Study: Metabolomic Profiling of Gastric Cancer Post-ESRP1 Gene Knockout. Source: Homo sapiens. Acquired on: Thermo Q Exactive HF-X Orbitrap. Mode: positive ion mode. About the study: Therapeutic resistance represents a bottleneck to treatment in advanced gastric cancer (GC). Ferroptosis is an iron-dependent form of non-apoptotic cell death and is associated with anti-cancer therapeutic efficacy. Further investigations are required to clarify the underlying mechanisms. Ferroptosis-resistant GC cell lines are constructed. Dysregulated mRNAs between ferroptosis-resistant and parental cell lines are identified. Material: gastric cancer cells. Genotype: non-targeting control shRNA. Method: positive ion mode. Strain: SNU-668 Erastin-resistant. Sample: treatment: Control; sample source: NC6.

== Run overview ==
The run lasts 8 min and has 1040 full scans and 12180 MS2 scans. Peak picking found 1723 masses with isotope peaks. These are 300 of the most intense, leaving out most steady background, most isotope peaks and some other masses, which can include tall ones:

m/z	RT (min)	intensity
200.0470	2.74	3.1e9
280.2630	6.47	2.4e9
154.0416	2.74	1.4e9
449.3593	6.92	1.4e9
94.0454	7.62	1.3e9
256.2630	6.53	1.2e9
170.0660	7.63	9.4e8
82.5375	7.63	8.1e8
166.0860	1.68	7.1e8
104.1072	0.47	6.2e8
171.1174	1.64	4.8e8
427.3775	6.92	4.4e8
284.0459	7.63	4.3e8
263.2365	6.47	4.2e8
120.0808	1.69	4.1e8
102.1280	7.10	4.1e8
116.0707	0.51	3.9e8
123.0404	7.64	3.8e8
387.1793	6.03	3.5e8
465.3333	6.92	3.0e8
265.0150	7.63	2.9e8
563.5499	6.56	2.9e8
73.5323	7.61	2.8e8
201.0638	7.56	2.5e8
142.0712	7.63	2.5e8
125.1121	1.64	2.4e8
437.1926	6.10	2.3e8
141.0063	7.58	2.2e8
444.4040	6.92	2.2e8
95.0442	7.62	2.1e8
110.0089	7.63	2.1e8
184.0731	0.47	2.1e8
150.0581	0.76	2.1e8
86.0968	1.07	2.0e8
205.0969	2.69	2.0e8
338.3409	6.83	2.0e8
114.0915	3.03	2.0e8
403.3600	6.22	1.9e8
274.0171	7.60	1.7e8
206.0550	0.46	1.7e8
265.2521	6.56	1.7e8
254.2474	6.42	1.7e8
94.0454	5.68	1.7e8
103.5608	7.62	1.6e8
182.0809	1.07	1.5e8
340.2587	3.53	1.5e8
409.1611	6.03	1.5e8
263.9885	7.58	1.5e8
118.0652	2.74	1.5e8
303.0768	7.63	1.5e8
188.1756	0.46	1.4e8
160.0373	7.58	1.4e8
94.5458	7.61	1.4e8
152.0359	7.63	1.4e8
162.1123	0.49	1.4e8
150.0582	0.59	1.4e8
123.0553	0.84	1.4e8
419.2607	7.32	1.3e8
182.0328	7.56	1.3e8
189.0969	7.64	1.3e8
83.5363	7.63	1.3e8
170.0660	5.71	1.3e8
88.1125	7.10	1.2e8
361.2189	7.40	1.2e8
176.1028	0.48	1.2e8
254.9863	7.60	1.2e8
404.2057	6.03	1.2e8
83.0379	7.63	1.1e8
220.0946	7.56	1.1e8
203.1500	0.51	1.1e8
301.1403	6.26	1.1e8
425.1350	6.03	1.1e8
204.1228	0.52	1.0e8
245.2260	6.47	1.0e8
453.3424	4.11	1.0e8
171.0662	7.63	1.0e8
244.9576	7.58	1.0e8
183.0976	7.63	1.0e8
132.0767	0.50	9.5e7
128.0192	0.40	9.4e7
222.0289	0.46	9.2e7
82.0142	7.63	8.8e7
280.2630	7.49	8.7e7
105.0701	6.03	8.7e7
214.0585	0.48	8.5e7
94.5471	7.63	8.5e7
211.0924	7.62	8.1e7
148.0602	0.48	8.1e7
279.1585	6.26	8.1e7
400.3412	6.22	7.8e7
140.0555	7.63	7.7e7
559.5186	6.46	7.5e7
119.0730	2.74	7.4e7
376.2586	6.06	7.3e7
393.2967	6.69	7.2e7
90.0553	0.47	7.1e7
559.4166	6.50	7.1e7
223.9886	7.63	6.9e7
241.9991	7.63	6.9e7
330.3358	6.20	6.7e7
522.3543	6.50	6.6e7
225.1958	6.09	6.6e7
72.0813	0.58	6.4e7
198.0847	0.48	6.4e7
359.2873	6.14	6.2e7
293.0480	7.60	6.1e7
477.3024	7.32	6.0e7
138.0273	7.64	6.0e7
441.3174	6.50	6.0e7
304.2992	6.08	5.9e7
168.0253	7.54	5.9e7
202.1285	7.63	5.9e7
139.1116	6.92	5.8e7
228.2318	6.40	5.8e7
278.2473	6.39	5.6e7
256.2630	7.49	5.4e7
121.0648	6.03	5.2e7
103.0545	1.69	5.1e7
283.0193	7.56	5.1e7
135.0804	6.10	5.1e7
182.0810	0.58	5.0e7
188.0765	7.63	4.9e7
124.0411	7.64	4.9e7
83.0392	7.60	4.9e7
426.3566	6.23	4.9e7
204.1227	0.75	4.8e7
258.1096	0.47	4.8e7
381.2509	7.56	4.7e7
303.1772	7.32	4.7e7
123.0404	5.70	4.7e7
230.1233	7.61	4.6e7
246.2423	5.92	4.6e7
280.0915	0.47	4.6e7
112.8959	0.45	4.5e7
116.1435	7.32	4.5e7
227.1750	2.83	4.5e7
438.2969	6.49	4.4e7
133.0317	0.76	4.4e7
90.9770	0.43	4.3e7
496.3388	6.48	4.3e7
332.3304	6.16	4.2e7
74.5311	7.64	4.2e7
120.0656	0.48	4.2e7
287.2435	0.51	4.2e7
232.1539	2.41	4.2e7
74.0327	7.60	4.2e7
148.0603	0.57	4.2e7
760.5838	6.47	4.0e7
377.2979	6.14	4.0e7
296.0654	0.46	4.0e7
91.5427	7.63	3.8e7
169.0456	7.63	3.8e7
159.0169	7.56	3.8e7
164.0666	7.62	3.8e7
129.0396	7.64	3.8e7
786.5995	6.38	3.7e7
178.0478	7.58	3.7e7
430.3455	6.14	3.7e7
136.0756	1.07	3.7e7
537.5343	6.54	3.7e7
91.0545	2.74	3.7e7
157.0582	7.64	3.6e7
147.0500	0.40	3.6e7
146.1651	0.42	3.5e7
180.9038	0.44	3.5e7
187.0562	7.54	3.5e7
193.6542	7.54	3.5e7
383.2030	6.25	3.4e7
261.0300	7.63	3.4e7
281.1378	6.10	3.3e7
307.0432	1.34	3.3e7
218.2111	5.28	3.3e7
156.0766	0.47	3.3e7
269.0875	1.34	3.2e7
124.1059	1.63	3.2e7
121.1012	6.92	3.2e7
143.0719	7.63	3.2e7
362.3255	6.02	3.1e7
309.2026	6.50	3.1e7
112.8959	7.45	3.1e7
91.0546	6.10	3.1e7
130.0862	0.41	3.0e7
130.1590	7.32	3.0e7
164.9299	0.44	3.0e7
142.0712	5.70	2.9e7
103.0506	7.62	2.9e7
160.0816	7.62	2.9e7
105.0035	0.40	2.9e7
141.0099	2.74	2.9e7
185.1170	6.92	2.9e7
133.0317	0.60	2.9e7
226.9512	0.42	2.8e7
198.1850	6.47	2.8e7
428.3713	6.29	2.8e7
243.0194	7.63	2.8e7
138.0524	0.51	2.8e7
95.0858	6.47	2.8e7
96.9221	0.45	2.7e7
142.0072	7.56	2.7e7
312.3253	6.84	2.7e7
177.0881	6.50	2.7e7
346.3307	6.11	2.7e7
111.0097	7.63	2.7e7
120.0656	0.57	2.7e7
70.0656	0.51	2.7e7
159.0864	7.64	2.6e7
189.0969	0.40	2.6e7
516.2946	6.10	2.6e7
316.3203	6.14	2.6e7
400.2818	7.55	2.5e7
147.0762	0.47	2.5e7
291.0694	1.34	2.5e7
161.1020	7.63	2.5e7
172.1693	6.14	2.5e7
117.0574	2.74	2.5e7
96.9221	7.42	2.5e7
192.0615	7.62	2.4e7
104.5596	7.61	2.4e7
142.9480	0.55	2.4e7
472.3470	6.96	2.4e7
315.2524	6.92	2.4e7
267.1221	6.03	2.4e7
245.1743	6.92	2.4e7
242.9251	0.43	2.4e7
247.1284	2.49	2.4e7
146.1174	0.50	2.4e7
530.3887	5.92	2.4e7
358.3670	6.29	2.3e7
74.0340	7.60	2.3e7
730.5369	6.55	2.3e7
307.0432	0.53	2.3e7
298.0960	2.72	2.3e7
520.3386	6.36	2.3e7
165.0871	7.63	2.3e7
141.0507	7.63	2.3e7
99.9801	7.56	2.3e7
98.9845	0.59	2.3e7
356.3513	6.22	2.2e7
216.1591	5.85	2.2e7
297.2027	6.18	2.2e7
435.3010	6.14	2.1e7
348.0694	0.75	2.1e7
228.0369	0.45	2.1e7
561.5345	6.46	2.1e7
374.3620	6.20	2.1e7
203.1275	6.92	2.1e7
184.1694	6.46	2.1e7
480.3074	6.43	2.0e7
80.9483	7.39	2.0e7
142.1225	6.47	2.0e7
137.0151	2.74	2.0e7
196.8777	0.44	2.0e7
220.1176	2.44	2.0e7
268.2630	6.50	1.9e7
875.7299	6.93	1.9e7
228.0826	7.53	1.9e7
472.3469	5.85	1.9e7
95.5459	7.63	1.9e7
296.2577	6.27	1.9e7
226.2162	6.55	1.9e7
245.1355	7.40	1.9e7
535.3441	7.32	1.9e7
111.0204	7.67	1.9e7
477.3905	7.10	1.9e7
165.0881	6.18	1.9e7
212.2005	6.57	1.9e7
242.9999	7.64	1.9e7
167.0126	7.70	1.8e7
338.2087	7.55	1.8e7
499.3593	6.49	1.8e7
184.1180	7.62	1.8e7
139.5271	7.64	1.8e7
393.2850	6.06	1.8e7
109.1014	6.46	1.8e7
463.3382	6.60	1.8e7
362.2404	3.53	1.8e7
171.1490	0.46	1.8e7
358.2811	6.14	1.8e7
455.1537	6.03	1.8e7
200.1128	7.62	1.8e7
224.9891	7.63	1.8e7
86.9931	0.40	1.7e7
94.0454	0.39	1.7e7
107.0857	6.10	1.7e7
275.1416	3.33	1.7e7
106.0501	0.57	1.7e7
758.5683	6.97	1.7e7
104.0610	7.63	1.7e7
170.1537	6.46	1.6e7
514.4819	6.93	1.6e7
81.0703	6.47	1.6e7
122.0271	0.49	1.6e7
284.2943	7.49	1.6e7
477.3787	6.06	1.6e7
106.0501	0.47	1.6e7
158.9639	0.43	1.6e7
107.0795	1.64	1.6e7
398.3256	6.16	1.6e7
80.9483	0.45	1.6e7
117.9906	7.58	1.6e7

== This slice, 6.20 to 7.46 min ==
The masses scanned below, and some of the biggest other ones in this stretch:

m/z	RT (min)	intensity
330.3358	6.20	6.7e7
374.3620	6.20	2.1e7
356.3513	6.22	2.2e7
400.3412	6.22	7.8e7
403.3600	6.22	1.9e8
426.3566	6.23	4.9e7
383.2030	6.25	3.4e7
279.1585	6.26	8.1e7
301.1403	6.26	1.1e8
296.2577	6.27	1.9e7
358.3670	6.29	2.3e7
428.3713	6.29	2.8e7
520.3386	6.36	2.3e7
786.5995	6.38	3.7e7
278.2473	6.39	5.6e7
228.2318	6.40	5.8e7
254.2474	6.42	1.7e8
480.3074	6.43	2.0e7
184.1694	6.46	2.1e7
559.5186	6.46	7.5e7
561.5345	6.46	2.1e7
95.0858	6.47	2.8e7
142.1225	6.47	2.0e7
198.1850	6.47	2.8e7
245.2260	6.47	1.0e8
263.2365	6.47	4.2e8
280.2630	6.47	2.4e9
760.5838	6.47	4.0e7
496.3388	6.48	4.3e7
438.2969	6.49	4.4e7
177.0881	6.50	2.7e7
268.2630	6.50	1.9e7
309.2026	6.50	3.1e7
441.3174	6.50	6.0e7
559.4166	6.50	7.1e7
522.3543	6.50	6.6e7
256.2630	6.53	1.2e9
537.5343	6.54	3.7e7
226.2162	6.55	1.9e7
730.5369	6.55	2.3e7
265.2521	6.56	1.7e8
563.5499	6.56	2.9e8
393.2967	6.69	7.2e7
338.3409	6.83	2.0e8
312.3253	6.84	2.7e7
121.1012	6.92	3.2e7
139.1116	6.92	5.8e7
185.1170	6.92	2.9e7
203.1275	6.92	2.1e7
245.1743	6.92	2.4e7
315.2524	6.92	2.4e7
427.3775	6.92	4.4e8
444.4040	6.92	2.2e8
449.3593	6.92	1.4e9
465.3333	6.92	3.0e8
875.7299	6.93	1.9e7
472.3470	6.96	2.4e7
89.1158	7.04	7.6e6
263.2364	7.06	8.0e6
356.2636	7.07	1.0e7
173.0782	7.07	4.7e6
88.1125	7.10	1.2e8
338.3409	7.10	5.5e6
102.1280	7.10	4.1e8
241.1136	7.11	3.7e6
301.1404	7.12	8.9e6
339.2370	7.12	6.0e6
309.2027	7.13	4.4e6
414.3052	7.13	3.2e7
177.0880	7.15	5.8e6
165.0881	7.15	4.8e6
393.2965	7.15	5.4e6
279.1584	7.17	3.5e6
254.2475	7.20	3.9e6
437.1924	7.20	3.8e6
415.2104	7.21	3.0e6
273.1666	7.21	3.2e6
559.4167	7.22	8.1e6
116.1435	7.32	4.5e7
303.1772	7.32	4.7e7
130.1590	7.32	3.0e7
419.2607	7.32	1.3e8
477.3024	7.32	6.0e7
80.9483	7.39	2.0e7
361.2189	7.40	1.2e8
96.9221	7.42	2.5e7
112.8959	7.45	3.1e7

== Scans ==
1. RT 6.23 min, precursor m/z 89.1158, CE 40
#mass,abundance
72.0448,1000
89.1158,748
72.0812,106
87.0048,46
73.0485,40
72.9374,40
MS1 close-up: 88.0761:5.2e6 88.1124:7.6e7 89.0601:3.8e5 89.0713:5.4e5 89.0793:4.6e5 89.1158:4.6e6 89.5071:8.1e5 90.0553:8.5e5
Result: No confident match or formula.

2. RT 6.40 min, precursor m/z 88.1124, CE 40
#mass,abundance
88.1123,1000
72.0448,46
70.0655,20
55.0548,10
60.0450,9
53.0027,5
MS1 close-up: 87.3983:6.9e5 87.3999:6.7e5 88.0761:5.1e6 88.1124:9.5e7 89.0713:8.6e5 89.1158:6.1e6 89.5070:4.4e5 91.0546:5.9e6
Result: No confident match or formula.

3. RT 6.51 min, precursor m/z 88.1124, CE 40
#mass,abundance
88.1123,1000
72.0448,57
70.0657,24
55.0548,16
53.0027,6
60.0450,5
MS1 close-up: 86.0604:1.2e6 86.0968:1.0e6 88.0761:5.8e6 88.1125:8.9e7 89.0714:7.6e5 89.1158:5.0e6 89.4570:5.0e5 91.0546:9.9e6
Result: No confident match or formula.

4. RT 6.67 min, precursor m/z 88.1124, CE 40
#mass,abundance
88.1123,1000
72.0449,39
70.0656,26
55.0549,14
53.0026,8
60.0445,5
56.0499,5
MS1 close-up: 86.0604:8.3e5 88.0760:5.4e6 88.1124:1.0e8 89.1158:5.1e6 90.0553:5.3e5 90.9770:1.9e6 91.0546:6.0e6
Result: Unassigned.

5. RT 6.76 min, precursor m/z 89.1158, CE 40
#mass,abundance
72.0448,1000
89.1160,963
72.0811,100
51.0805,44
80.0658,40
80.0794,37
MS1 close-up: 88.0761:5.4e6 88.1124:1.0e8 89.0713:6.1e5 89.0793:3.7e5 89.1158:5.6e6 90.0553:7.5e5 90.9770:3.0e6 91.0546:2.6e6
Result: Unassigned.

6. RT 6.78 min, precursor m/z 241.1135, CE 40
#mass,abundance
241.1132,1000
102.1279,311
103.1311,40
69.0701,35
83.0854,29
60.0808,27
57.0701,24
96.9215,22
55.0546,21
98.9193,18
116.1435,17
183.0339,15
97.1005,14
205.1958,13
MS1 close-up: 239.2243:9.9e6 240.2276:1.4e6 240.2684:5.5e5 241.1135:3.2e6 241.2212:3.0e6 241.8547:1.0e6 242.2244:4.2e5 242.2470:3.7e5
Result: Fragments with one fitting formula: 60.0808 C3H10N+. The spectrum may be mixed.

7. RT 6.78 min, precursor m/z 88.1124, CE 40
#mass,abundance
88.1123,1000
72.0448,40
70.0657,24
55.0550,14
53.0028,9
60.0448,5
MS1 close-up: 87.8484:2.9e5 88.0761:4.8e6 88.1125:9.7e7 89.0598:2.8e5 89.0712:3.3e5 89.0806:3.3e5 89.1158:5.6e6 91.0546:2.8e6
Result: Unknown.

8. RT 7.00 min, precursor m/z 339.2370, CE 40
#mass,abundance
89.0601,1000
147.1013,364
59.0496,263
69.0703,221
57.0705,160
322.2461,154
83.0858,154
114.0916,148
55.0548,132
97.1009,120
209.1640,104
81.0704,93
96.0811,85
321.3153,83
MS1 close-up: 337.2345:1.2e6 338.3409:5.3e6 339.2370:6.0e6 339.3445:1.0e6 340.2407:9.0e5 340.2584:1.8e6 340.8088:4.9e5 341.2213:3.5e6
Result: C16H35O7+; most likely C16H34O7 as [M+H]+. No structure assigned.
Assigned peaks:
m/z 147.1013 C7H15O3+
m/z 97.1009 C7H13+
m/z 89.0601 C4H9O2+
m/z 83.0858 C6H11+
m/z 81.0704 C6H9+
m/z 69.0703 C5H9+
m/z 59.0496 C3H7O+
m/z 57.0705 C4H9+
m/z 55.0548 C4H7+
Structure candidates for C16H34O7 [M+H]+, most likely first:
CC(O)COC(C)COC(C)COC(C)COCCOCCO: 0.09
CC(CO)OCC(C)OCC(C)OCC(C)OCCOCCO (in silico): 0.03
not listed: 0.88

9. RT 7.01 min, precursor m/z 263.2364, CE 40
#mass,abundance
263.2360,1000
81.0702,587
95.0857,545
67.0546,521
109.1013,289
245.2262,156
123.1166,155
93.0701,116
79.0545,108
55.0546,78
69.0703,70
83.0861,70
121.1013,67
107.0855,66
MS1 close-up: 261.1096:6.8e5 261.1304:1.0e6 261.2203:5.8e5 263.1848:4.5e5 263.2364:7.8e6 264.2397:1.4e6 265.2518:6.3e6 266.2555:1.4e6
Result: The ion is C18H31O+.
Assigned peaks:
m/z 263.2360 C18H31O+ (precursor)
m/z 245.2262 C18H29+ loss of H2O
m/z 123.1166 C9H15+
m/z 121.1013 C9H13+
m/z 109.1013 C8H13+
m/z 107.0855 C8H11+
m/z 95.0857 C7H11+
m/z 93.0701 C7H9+
m/z 83.0861 C6H11+
m/z 81.0702 C6H9+
m/z 79.0545 C6H7+
m/z 69.0703 C5H9+
m/z 67.0546 C5H7+
m/z 55.0546 C4H7+

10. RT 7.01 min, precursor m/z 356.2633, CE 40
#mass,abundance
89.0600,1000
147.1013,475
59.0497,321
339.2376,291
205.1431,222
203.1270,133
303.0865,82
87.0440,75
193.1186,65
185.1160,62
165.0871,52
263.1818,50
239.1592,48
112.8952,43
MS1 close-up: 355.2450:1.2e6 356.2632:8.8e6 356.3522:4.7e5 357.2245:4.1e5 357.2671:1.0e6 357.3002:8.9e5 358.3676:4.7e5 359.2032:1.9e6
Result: C16H38NO7+; most likely C16H34O7 as [M+NH4]+. No structure assigned. Class: Organooxygen compounds.
Assigned peaks:
m/z 339.2376 C16H35O7+ loss of NH3
m/z 147.1013 C7H15O3+
m/z 89.0600 C4H9O2+
m/z 87.0440 C4H7O2+
m/z 59.0497 C3H7O+
Structure candidates for C16H34O7 [M+NH4]+, most likely first:
CC(O)COC(C)COC(C)COC(C)COCCOCCO: 0.15
OCCCOCCCOCCCOCCCOCCOCCO (in silico): 0.04
not listed: 0.81

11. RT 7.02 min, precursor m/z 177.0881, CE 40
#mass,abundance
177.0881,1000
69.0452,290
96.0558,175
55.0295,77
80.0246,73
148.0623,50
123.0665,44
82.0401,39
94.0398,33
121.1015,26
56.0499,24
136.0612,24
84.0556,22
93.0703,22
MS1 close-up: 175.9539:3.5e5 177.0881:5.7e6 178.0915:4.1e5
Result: The ion is C7H9N6+.
Assigned peaks:
m/z 177.0881 C7H9N6+ (precursor)
m/z 148.0623 C6H6N5+ loss of CH3N
m/z 136.0612 C5H6N5+ loss of C2H3N
m/z 123.0665 C5H7N4+ loss of C2H2N2
m/z 96.0558 C4H6N3+ loss of C3H3N3
m/z 94.0398 C4H4N3+ loss of C3H5N3
m/z 84.0556 C3H6N3+ loss of C4H3N3
m/z 82.0401 C3H4N3+ loss of C4H5N3
m/z 80.0246 C3H2N3+ loss of C4H7N3
m/z 69.0452 C3H5N2+
m/z 56.0499 C3H6N+
m/z 55.0295 C2H3N2+

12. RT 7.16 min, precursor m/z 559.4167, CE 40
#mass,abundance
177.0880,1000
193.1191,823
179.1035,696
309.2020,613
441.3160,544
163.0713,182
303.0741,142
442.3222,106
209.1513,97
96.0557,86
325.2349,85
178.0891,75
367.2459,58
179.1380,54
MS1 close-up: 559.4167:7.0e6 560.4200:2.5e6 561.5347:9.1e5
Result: Fragments with one fitting formula: 96.0557 C4H6N3+.

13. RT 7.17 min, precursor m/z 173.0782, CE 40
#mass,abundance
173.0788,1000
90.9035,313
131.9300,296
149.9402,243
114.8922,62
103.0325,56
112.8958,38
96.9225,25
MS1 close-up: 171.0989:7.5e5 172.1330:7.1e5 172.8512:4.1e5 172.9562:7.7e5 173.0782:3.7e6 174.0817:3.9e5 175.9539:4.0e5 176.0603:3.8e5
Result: Likely inorganic or metal-containing ion.

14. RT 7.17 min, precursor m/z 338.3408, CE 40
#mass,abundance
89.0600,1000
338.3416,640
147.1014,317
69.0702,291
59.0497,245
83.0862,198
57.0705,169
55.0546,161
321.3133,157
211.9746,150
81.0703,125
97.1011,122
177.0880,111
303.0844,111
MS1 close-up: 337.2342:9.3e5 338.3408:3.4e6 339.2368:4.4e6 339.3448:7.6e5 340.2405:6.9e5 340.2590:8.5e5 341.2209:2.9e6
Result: The ion is C22H44NO+.

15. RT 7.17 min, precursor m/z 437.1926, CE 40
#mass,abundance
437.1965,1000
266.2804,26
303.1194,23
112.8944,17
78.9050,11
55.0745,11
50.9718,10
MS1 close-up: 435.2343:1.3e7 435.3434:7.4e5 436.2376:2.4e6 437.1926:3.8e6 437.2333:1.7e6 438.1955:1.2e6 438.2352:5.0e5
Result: Ion formula probably C24H30NaO6+. This ion alone may not settle the call.

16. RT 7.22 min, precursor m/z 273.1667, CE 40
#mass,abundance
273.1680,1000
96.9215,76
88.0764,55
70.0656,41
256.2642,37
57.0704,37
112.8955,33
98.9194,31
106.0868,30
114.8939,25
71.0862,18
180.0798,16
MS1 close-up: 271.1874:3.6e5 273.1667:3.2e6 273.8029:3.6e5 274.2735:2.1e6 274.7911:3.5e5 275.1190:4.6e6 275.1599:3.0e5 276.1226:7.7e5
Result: Fragments with one fitting formula: 106.0868 C4H12NO2+, 71.0862 C5H11+, 70.0656 C4H8N+, 57.0704 C4H9+.

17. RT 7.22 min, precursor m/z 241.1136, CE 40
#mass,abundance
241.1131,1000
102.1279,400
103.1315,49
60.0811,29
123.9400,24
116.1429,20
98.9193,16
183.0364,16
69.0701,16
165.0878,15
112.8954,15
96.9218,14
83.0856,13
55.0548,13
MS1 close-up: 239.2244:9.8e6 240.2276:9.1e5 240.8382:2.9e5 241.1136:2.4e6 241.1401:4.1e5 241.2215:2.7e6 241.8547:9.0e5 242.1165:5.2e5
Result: Fragments with one fitting formula: 116.1429 C7H18N+, 60.0811 C3H10N+. The spectrum may be mixed.

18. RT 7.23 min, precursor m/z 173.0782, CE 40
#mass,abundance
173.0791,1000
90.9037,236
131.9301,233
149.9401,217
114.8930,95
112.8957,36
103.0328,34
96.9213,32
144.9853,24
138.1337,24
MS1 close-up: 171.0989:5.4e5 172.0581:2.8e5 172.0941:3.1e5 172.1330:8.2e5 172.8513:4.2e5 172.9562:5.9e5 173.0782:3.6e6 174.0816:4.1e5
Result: Likely inorganic or metal-containing ion.

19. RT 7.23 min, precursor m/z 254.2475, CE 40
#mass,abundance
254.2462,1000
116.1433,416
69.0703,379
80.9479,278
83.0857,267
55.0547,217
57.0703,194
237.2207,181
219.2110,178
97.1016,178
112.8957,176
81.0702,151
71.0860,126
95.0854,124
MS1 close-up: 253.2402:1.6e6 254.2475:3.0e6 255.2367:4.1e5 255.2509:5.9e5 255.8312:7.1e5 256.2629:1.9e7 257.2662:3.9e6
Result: Losses from the precursor: NH3 to 237.2207, H2O + NH3 to 219.2110. Fragments with one fitting formula: 116.1433 C7H18N+, 97.1016 C7H13+, 95.0854 C7H11+, 83.0857 C6H11+, 81.0702 C6H9+, 71.0860 C5H11+, 69.0703 C5H9+, 57.0703 C4H9+, 55.0547 C4H7+.

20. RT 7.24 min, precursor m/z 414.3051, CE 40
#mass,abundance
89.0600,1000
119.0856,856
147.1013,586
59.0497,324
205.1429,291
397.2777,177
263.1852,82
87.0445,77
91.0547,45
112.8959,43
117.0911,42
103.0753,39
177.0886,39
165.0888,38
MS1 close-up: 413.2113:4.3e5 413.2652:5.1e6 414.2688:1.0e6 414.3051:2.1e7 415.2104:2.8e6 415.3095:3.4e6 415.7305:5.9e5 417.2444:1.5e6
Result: C19H44NO8+; most likely C19H40O8 as [M+NH4]+. No structure assigned.
Assigned peaks:
m/z 205.1429 C10H21O4+
m/z 147.1013 C7H15O3+
m/z 119.0856 C9H11+
m/z 117.0911 C6H13O2+
m/z 91.0547 C7H7+
m/z 89.0600 C4H9O2+
m/z 87.0445 C4H7O2+
m/z 59.0497 C3H7O+

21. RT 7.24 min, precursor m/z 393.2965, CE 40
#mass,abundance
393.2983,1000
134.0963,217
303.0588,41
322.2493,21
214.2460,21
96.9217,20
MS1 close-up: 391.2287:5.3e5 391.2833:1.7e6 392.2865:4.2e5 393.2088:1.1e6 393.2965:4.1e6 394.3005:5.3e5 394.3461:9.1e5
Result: Fragments with one fitting formula: 134.0963 C9H12N+.

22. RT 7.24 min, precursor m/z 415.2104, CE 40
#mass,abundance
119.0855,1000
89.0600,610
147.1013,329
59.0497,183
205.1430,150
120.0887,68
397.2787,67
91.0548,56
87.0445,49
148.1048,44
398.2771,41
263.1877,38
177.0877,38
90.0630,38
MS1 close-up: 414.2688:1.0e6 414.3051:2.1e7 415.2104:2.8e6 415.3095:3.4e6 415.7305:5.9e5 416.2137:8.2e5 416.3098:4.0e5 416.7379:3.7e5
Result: Ion formula probably C24H31O6+. The spectrum may be mixed.
Assigned peaks:
m/z 205.1430 C10H21O4+
m/z 147.1013 C7H15O3+
m/z 119.0855 C9H11+
m/z 91.0548 C7H7+
m/z 87.0445 C4H7O2+
m/z 59.0497 C3H7O+

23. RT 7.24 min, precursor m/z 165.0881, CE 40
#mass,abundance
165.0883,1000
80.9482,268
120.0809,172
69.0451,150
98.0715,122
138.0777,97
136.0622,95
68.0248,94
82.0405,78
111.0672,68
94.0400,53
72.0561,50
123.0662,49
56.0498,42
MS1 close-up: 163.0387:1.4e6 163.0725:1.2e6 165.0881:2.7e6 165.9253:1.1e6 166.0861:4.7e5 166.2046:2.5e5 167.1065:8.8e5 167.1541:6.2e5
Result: Ion formula probably C6H9N6+. The call may need more than this one scan.
Assigned peaks:
m/z 165.0883 C6H9N6+ (precursor)
m/z 138.0777 C5H8N5+ loss of HCN
m/z 136.0622 C5H6N5+ loss of CH3N
m/z 123.0662 C5H7N4+ loss of CH2N2
m/z 111.0672 C4H7N4+ loss of C2H2N2
m/z 98.0715 C4H8N3+ loss of C2HN3
m/z 94.0400 C4H4N3+ loss of C2H5N3
m/z 82.0405 C3H4N3+ loss of C3H5N3
m/z 69.0451 C3H5N2+ loss of C3H4N4
m/z 56.0498 C3H6N+

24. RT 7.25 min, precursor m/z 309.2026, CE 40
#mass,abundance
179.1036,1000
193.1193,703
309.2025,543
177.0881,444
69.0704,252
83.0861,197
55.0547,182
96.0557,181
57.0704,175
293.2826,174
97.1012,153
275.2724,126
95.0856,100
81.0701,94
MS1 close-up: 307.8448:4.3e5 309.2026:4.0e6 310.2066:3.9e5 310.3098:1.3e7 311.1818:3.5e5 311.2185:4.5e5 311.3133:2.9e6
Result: Ion formula probably C16H30NaO4+. The call may need more than this one scan.
Assigned peaks:
m/z 309.2025 C16H30NaO4+ (precursor)
m/z 193.1193 C10H18NaO2+
m/z 179.1036 C9H16NaO2+
m/z 177.0881 C9H14NaO2+
m/z 97.1012 C7H13+
m/z 95.0856 C7H11+
m/z 83.0861 C6H11+
m/z 81.0701 C6H9+
m/z 69.0704 C5H9+
m/z 57.0704 C4H9+
m/z 55.0547 C4H7+

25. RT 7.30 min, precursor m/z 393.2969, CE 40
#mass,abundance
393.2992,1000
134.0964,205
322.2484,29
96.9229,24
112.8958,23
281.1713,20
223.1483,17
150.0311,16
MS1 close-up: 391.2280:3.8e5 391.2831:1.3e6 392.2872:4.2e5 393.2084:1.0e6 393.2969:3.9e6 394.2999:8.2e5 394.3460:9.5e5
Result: Candidate ion formulas, none certain: C19H42ClN4O2+ 0.66. Top candidate: [M+H]+ of C19H41ClN4O2. Assuming C19H42ClN4O2+: assigned ions: 150.0311 C5H9ClNO2+, 134.0964 C9H12N+.

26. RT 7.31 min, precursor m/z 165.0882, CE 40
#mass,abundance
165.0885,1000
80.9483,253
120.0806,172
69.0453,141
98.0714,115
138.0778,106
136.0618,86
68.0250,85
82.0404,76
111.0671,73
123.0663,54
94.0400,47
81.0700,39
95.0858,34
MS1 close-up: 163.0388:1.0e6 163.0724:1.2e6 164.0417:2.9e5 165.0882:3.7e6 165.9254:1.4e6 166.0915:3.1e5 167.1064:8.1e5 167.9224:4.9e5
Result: Ion formula probably C6H9N6+. The call may need more than this one scan.
Assigned peaks:
m/z 165.0885 C6H9N6+ (precursor)
m/z 138.0778 C5H8N5+ loss of HCN
m/z 136.0618 C5H6N5+ loss of CH3N
m/z 123.0663 C5H7N4+ loss of CH2N2
m/z 111.0671 C4H7N4+ loss of C2H2N2
m/z 98.0714 C4H8N3+ loss of C2HN3
m/z 94.0400 C4H4N3+ loss of C2H5N3
m/z 82.0404 C3H4N3+ loss of C3H5N3
m/z 69.0453 C3H5N2+ loss of C3H4N4

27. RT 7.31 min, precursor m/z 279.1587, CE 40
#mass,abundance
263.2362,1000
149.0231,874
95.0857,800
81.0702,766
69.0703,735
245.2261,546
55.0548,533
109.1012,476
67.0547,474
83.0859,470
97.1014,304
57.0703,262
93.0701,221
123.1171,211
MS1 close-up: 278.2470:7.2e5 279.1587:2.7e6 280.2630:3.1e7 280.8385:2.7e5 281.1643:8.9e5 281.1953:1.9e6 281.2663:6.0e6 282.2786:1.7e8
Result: C16H23O4+; most likely C16H22O4 as [M+H]+. No structure assigned. Class: Benzene and substituted derivatives.
Assigned peaks:
m/z 149.0231 C8H5O3+
m/z 123.1171 C9H15+
m/z 109.1012 C8H13+
m/z 97.1014 C7H13+
m/z 95.0857 C7H11+
m/z 93.0701 C7H9+
m/z 83.0859 C6H11+
m/z 81.0702 C6H9+
m/z 69.0703 C5H9+
m/z 67.0547 C5H7+
m/z 57.0703 C4H9+
m/z 55.0548 C4H7+

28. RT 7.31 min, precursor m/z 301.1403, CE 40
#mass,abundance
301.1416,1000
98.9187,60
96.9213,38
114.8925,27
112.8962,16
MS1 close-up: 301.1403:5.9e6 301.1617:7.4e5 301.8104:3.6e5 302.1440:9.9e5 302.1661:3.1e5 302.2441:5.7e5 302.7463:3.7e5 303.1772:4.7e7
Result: The ion is C16H22NaO4+. This ion alone may not settle the call.

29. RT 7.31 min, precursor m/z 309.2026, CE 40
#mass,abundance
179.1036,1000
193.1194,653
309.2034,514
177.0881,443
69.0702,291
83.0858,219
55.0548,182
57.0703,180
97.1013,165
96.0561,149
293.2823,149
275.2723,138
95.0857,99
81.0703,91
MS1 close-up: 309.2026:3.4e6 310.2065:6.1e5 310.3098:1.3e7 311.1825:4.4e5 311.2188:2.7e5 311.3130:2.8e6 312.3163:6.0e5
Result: Ion formula probably C16H30NaO4+. The call may need more than this one scan.
Assigned peaks:
m/z 309.2034 C16H30NaO4+ (precursor)
m/z 193.1194 C10H18NaO2+
m/z 179.1036 C9H16NaO2+
m/z 177.0881 C9H14NaO2+
m/z 97.1013 C7H13+
m/z 95.0857 C7H11+
m/z 83.0858 C6H11+
m/z 81.0703 C6H9+
m/z 69.0702 C5H9+
m/z 57.0703 C4H9+
m/z 55.0548 C4H7+

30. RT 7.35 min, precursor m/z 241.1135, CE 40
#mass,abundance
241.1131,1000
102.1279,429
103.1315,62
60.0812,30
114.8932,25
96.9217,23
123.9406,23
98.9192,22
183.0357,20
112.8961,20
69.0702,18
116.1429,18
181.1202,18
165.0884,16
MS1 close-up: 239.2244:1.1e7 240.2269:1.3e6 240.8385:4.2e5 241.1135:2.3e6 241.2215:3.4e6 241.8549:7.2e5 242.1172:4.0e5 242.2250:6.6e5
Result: Fragments with one fitting formula: 60.0812 C3H10N+. The spectrum may be mixed.

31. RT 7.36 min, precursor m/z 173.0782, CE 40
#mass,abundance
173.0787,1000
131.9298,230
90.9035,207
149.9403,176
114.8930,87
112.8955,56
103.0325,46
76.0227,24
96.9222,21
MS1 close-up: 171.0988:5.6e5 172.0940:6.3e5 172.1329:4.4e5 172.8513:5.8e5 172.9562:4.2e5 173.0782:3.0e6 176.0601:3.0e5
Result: Likely inorganic or metal-containing ion.

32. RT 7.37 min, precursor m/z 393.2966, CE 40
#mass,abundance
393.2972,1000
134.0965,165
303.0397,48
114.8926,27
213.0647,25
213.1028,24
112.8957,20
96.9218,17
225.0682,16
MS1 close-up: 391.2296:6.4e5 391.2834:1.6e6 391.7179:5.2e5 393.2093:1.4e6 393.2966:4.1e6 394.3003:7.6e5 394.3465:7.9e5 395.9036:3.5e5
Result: Fragments with one fitting formula: 134.0965 C9H12N+.

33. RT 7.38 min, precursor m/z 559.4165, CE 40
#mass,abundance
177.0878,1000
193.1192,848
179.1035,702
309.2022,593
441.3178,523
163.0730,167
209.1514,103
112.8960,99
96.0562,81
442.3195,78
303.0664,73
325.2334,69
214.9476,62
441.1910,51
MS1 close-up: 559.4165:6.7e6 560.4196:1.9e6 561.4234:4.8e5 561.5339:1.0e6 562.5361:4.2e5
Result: No confident match or formula.

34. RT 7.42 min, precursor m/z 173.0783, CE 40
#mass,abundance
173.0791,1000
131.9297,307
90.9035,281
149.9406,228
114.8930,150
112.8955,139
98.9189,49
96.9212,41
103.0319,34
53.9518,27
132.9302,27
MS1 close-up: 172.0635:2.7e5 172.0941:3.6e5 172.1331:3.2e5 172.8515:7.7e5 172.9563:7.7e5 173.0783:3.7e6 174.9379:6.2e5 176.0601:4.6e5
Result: Likely inorganic or metal-containing ion.

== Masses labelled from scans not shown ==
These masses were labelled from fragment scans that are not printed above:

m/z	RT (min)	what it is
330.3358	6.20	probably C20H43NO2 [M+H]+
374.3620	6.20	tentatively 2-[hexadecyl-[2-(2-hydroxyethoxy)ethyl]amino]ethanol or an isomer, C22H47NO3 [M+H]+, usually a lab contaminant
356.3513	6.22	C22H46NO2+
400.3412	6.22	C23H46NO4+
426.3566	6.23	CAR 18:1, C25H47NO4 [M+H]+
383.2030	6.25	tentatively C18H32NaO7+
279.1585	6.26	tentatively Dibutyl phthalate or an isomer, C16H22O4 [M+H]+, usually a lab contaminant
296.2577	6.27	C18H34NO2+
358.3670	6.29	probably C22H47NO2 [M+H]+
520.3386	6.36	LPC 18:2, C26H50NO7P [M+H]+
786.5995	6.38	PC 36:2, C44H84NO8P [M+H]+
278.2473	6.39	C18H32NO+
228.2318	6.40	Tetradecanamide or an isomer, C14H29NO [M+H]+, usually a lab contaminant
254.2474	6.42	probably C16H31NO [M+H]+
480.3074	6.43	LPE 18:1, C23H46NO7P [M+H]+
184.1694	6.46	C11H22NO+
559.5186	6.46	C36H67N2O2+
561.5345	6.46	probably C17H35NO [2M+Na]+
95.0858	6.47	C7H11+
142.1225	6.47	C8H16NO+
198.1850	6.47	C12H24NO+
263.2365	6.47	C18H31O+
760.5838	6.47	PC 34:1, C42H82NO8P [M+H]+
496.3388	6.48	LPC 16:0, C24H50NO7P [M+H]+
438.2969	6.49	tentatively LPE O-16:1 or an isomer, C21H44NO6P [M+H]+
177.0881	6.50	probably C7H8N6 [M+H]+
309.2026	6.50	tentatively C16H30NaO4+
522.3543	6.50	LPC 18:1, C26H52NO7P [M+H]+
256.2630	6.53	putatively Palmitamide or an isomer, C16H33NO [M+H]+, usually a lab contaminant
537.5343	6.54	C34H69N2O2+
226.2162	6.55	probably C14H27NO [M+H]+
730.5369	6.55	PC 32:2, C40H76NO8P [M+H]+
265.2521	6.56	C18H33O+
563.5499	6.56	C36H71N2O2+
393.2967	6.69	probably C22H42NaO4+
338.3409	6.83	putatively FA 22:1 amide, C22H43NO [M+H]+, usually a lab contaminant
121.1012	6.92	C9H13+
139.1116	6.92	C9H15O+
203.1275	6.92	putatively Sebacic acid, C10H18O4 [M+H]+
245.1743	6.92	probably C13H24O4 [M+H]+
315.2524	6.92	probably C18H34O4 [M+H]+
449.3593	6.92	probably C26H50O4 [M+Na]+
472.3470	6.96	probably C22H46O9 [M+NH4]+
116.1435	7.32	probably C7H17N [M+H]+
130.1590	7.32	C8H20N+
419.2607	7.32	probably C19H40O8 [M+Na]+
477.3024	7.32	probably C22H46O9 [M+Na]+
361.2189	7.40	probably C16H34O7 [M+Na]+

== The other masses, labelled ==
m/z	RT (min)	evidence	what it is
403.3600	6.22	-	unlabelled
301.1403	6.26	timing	probably [M+Na]+ of the molecule that gives 279.1585 (tentatively Dibutyl phthalate or an isomer), usually a lab contaminant
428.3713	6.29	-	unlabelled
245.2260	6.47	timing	probably [M+H-H2O]+ of the molecule that gives 263.2365 (C18H30O)
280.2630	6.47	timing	probably [M+NH4]+ of the molecule that gives 263.2365 (C18H30O)
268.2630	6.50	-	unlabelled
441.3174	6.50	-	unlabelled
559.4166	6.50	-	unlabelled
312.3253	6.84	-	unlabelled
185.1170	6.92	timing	probably [M+H-H2O]+ of the molecule that gives 203.1275 (putatively Sebacic acid)
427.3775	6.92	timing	probably [M+H]+ of the molecule that gives 449.3593 (C26H50O4)
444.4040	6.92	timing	probably [M+NH4]+ of the molecule that gives 449.3593 (C26H50O4)
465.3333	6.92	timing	probably [M+K]+ of the molecule that gives 449.3593 (C26H50O4)
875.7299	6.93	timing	probably [2M+Na]+ of the molecule that gives 449.3593 (C26H50O4)
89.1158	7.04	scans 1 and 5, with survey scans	probably an isotope peak of 88.1125
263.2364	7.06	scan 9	C18H31O+
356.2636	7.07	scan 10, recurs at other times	probably C16H34O7 [M+NH4]+ (perhaps background, or a peak's tail)
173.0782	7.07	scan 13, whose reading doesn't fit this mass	unlabelled
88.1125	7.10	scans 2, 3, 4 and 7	unlabelled
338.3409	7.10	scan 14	probably C22H44NO+
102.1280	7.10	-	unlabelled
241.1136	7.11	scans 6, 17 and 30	unlabelled
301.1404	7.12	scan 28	probably C16H22NaO4+
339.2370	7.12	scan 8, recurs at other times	probably C16H34O7 [M+H]+ (perhaps background, or a peak's tail)
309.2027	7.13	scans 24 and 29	tentatively C16H30NaO4+
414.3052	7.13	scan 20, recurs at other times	probably C19H40O8 [M+NH4]+ (perhaps background, or a peak's tail)
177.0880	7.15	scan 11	C7H9N6+
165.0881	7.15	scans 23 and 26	tentatively C6H9N6+
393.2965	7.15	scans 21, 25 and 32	unlabelled
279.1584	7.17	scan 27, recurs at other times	probably C16H22O4 [M+H]+ (perhaps background, or a peak's tail)
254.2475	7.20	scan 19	unlabelled
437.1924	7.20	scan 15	tentatively C24H30NaO6+
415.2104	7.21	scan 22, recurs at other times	tentatively C24H31O6+ (the spectrum may be mixed) (perhaps background, or a peak's tail)
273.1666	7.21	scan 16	unlabelled
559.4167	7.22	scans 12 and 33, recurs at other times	unlabelled (perhaps background, or a peak's tail)
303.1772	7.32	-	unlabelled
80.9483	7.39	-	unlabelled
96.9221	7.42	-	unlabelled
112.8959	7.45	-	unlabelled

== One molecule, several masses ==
- At 6.26 min, 2 masses probably come from one molecule, tentatively Dibutyl phthalate or an isomer (C16H22O4), usually a lab contaminant: 279.1585 [M+H]+ and 301.1403 [M+Na]+.
- At 6.47 min, 3 masses probably come from one molecule, C18H30O: 263.2365 [M+H]+, 280.2630 [M+NH4]+ and 245.2260 [M+H-H2O]+.
- At 6.92 min, 2 masses probably come from one molecule, putatively Sebacic acid (C10H18O4): 203.1275 [M+H]+ and 185.1170 [M+H-H2O]+.
- At 6.92 min, 5 masses probably come from one molecule, C26H50O4: 449.3593 [M+Na]+, 427.3775 [M+H]+, 444.4040 [M+NH4]+, 465.3333 [M+K]+ and 875.7299 [2M+Na]+.